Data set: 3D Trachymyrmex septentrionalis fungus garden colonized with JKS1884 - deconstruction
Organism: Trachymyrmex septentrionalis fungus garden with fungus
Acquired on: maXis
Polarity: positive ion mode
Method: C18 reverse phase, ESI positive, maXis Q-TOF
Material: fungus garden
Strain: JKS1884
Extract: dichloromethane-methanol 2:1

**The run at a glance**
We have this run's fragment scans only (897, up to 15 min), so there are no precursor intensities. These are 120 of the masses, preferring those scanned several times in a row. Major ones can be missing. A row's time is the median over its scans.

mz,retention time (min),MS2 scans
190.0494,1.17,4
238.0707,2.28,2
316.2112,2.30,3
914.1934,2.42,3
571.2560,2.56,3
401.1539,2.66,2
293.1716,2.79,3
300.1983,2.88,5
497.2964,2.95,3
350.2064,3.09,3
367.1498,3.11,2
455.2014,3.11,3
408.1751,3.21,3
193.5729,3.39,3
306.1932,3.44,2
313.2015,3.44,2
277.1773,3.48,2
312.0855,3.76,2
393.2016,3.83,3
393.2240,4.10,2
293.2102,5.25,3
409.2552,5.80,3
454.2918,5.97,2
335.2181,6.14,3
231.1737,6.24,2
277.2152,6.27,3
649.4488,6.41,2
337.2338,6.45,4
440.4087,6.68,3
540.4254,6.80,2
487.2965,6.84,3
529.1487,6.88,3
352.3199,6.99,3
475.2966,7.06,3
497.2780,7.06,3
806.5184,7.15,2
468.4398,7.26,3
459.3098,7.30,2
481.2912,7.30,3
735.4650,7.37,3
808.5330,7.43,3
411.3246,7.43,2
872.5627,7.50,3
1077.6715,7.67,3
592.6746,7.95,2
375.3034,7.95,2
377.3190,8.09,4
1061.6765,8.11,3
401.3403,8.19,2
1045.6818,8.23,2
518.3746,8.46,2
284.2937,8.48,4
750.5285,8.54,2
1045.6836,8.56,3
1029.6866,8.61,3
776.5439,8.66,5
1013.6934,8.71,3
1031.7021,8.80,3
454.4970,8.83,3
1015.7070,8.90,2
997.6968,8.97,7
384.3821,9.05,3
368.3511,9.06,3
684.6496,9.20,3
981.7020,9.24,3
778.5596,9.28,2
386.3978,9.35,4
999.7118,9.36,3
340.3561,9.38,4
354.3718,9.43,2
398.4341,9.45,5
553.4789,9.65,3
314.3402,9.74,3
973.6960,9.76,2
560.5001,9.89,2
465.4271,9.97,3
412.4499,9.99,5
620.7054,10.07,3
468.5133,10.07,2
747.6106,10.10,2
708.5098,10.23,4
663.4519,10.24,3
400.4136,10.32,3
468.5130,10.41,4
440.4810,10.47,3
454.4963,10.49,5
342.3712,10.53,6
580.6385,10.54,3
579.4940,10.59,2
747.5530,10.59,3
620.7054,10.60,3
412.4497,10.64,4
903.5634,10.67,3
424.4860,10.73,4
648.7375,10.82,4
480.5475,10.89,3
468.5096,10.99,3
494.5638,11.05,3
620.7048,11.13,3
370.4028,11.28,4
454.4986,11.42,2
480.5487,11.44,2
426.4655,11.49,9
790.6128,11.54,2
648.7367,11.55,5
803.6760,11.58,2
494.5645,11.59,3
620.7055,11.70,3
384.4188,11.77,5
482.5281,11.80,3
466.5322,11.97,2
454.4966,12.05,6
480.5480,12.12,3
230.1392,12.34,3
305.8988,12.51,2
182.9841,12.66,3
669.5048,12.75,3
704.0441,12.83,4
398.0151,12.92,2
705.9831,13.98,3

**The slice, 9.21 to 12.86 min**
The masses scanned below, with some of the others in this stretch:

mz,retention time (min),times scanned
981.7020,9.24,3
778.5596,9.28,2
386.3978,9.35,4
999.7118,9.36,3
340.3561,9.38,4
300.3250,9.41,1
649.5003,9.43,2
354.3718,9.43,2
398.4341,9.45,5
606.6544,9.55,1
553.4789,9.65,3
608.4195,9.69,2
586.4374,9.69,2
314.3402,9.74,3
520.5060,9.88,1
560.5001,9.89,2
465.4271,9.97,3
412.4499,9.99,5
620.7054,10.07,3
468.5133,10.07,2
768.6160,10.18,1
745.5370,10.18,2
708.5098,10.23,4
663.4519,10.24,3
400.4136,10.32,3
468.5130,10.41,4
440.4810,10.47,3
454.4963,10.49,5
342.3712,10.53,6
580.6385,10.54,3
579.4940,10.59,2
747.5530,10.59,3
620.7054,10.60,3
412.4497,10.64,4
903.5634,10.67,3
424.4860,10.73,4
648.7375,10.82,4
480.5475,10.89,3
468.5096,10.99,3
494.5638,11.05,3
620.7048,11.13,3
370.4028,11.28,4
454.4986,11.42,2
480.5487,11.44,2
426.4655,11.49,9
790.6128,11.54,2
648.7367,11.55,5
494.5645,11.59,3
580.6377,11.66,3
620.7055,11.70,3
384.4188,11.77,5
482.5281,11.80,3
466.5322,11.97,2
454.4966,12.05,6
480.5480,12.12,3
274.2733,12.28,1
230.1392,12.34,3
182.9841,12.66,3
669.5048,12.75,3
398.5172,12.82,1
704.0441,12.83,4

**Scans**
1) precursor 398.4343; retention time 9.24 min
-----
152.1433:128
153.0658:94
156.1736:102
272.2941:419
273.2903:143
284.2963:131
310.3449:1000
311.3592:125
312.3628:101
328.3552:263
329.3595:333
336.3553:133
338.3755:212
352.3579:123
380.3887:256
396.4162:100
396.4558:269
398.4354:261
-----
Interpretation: Tentative composition C26H56NO+.
Peaks: 398.4354: C26H56NO+ (precursor) | 338.3755: C23H48N+ (C3H8O lost) | 328.3552: C21H46NO+ (C5H10 lost) | 312.3628: C21H46N+ (C5H10O lost) | 310.3449: C21H44N+ (C5H12O lost) | 272.2941: C17H38NO+ (C9H18 lost) | 156.1736: C10H22N+

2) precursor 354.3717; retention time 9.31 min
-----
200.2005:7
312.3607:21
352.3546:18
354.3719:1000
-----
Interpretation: Ion C23H48NO+, likely [M+H]+ of C23H47NO; structure open.
Chance of each structure for C23H47NO [M+H]+: N-undecyldodecanamide, CCCCCCCCCCCNC(=O)CCCCCCCCCCC: 0.05 | CCCCCCCCCCCCCCCCCCCCCNC(C)=O (in silico): 0.05 | N-icosyl-N-methylacetamide, CCCCCCCCCCCCCCCCCCCCN(C)C(C)=O: 0.03 | something else: 0.87
Peaks: 354.3719: C23H48NO+ (precursor) | 312.3607: C21H46N+ (C2H2O lost) | 200.2005: C12H26NO+ (C11H22 lost)

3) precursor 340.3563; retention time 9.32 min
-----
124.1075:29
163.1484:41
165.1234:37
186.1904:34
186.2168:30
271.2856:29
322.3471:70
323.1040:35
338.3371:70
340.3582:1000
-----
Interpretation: Tentative composition C22H46NO+.

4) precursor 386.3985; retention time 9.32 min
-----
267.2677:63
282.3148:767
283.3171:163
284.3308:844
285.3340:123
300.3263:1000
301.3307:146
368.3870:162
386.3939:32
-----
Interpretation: Ion C24H52NO2+, likely [M+H]+ of C24H51NO2; structure open.
Peaks: 386.3939: C24H52NO2+ (precursor) | 368.3870: C24H50NO+ (H2O lost) | 300.3263: C19H42NO+ (C5H10O lost) | 284.3308: C19H42N+ (C5H10O2 lost) | 282.3148: C19H40N+ (C5H12O2 lost)

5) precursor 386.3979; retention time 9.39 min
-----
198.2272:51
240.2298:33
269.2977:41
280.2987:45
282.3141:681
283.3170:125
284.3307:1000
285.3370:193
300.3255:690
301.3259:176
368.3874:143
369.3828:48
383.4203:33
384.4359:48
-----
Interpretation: Ion C24H52NO2+, likely [M+H]+ of C24H51NO2; structure open.
Peaks: 368.3874: C24H50NO+ (H2O lost) | 300.3255: C19H42NO+ (C5H10O lost) | 284.3307: C19H42N+ (C5H10O2 lost) | 282.3141: C19H40N+ (C5H12O2 lost)

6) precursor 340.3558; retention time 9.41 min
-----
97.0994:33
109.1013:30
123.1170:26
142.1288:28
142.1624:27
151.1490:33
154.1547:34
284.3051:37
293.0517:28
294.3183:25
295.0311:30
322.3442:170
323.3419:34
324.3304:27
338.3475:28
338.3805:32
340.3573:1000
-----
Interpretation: The ion is C22H46NO+.

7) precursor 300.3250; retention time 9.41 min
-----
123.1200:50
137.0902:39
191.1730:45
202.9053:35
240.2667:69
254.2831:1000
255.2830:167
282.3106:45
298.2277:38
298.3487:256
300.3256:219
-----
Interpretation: The ion is C19H42NO+.
Peaks: 300.3256: C19H42NO+ (precursor) | 254.2831: C17H36N+ (C2H6O lost) | 240.2667: C16H34N+ (C3H8O lost)

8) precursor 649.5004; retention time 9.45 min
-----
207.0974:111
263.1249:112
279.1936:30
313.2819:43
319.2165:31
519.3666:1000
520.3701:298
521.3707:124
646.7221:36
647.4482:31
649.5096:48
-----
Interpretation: Tentative composition C37H70NaO7+. A better scan would help confirm this.
Peaks: 519.3666: C29H52NaO6+ (C8H18O lost) | 263.1249: C13H20NaO4+ | 207.0974: C10H16NaO3+

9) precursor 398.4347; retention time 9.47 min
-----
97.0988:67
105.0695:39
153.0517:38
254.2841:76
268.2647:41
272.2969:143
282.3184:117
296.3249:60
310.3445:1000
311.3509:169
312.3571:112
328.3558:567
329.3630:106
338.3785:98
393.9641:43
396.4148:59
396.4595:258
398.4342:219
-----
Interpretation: Tentative composition C26H56NO+. A better scan would help confirm this.
Peaks: 398.4342: C26H56NO+ (precursor) | 338.3785: C23H48N+ (C3H8O lost) | 328.3558: C21H46NO+ (C5H10 lost) | 310.3445: C21H44N+ (C5H12O lost) | 254.2841: C17H36N+ (C9H20O lost)

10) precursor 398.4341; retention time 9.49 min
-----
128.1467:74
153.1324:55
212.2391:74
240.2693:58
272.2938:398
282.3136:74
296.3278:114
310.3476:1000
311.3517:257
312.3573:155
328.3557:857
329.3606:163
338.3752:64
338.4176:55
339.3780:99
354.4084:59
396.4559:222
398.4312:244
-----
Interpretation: Tentative composition C26H56NO+.

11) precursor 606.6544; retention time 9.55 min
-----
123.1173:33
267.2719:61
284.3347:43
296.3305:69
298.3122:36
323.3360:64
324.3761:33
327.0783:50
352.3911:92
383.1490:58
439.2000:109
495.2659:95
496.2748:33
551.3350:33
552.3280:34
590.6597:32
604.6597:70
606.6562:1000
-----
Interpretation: Small ions: 123.1173 C9H15+. Formula: undetermined. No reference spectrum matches.

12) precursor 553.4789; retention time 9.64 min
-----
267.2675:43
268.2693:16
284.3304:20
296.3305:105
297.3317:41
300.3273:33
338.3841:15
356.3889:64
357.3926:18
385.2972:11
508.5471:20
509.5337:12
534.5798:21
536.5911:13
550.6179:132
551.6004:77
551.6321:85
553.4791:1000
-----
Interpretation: Tentative composition C32H66NaO5+. Another ion of the same compound would help confirm this.

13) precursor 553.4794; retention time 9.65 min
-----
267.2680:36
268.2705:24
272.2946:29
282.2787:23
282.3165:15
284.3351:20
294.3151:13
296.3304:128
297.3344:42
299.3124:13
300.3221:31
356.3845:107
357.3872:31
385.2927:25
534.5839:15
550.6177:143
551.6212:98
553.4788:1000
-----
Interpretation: Tentative composition C32H66NaO5+. Another ion of the same compound would help confirm this.

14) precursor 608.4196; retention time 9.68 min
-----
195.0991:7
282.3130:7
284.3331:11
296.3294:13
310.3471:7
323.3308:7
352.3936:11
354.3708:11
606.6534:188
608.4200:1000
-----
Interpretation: Tentative composition C36H60NNaO3P+. Another ion of the same compound would help confirm this.

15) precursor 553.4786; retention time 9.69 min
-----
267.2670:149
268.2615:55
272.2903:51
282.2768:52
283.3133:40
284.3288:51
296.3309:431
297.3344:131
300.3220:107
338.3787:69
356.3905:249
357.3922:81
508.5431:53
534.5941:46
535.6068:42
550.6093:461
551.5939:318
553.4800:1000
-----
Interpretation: Tentative composition C32H66NaO5+. Another ion of the same compound would help confirm this.

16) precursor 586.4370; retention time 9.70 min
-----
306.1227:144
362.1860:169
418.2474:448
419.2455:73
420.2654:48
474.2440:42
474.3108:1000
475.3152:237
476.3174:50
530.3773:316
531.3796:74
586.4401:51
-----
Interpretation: Ion C36H61NO3P+, likely [M+H]+ of C36H60NO3P; structure open.
Chance of each structure for C36H60NO3P [M+H]+: CCCCN(CCCC)P(=O)(Oc1ccc(C(C)(C)C)cc1C(C)(C)C)Oc1ccc(C(C)(C)C)cc1C(C)(C)C (in silico): 0.11 | CC(C)(C)c1cc(C(C)(C)C)c(OP(N)(=O)Oc2c(C(C)(C)C)cc(C(C)(C)C)cc2C(C)(C)C)c(C(C)(C)C)c1 (in silico): 0.03 | something else: 0.86
Peaks: 586.4401: C36H61NO3P+ (precursor) | 474.3108: C28H45NO3P+ (C8H16 lost) | 420.2654: C24H39NO3P+ (C12H22 lost) | 418.2474: C24H37NO3P+ (C12H24 lost) | 362.1860: C20H29NO3P+ | 306.1227: C16H21NO3P+

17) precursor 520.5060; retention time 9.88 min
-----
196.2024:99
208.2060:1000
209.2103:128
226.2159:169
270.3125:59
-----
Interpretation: Tentative composition C34H66NO2+. A better scan would help confirm this.
Peaks: 226.2159: C14H28NO+ | 208.2060: C14H26N+

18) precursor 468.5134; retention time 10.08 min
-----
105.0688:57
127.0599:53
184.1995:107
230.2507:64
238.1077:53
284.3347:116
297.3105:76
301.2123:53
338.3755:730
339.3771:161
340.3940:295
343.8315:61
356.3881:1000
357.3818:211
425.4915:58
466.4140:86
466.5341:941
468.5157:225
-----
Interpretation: The ion is C31H66NO+.
Peaks: 468.5157: C31H66NO+ (precursor) | 356.3881: C23H50NO+ (C8H16 lost) | 340.3940: C23H50N+ (C8H16O lost) | 338.3755: C23H48N+ (C8H18O lost)

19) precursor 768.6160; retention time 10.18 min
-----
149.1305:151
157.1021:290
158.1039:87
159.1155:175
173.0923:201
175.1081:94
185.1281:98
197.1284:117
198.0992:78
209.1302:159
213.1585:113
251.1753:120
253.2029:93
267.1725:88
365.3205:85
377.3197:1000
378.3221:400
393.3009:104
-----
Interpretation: Tentative composition C48H82NO6+. A better scan would help confirm this.
Peaks: 393.3009: C27H39NO+• | 377.3197: C28H41+ | 365.3205: C27H41+ | 267.1725: C19H23O+ | 159.1155: C12H15+

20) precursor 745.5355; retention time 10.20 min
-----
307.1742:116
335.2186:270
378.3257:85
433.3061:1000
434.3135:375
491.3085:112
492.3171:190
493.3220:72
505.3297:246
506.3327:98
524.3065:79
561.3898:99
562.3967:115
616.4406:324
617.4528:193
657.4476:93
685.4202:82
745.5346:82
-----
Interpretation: Ranked ion formulas (unconfirmed): C39H79NaO9P+ 0.11. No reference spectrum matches.

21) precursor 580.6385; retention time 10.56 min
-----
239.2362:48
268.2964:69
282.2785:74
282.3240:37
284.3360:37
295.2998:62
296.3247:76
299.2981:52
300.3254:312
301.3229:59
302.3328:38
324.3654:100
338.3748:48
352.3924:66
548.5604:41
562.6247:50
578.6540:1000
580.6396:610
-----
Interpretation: The ion is C39H82NO+. A better scan would help confirm this.

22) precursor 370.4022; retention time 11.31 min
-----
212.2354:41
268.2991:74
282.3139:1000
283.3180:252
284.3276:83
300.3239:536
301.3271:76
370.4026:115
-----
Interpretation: The ion is C24H52NO+.
Peaks: 370.4026: C24H52NO+ (precursor) | 300.3239: C19H42NO+ (C5H10 lost) | 282.3139: C19H40N+ (C5H12O lost) | 268.2991: C18H38N+ (C6H14O lost) | 212.2354: C14H30N+ (C10H22O lost)

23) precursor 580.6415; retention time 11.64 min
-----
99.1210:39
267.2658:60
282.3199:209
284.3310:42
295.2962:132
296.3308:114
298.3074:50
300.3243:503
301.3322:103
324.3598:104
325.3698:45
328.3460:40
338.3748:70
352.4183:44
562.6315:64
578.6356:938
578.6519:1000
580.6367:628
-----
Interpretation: Tentative composition C39H82NO+. A better scan would help confirm this. Much of the strong signal is not assigned to this ion.

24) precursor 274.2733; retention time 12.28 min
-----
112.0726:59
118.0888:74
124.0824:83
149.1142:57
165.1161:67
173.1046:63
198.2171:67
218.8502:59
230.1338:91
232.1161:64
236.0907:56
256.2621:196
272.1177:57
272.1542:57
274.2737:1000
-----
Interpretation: The ion is C16H36NO2+.

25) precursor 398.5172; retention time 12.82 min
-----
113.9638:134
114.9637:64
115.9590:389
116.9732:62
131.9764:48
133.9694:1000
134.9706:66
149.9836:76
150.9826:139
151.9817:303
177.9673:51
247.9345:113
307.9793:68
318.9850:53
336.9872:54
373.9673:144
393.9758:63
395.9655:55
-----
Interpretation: Likely inorganic or metal-containing ion.

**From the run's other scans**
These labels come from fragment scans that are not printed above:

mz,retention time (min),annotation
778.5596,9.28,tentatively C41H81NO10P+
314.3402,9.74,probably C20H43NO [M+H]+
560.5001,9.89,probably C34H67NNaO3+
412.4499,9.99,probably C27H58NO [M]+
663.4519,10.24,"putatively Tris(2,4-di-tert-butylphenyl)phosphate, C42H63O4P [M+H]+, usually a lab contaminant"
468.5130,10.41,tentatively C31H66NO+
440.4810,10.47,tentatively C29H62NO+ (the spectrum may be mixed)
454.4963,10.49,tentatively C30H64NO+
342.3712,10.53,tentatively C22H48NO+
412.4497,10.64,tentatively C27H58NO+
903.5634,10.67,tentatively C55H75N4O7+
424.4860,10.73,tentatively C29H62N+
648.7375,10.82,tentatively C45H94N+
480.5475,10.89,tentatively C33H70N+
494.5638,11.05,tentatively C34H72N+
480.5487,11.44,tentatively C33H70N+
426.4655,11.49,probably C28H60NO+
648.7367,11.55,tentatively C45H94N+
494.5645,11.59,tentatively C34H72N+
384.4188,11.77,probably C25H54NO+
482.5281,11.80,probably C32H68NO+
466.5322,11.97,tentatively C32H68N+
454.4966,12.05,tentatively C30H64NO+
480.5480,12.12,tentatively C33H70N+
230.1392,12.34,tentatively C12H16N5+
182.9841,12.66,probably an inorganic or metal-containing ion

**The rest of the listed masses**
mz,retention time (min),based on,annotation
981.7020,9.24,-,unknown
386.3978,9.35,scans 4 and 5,probably C24H51NO2 [M+H]+
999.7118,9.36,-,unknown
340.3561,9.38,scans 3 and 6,tentatively C22H46NO+
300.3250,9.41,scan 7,C19H42NO+
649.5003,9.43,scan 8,tentatively C37H70NaO7+
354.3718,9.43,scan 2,probably C23H47NO [M+H]+
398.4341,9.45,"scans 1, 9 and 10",tentatively C26H56NO+
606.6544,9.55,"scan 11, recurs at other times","unknown (perhaps background, or a peak's tail)"
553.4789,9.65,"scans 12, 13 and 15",tentatively C32H66NaO5+
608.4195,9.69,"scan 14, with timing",probably [M+Na]+ of the molecule that gives 586.4374 (C36H60NO3P)
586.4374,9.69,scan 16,probably C36H60NO3P [M+H]+
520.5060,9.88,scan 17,tentatively C34H66NO2+
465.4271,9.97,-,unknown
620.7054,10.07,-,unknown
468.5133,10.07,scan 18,C31H66NO+
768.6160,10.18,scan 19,tentatively C48H82NO6+
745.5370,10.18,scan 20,unknown
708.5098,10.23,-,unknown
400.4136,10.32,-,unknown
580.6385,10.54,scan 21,probably C39H82NO+
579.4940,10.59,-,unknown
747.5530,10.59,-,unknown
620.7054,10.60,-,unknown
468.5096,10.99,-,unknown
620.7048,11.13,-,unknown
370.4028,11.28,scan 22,C24H52NO+
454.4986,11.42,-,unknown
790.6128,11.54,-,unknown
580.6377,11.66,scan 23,tentatively C39H82NO+ (the spectrum may be mixed)
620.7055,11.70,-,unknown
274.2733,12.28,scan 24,probably C16H36NO2+
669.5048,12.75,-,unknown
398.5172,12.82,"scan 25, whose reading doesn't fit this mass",unknown
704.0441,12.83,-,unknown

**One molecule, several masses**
- At 9.69 min, 2 masses probably come from one molecule, C36H60NO3P: 586.4374 [M+H]+ and 608.4195 [M+Na]+.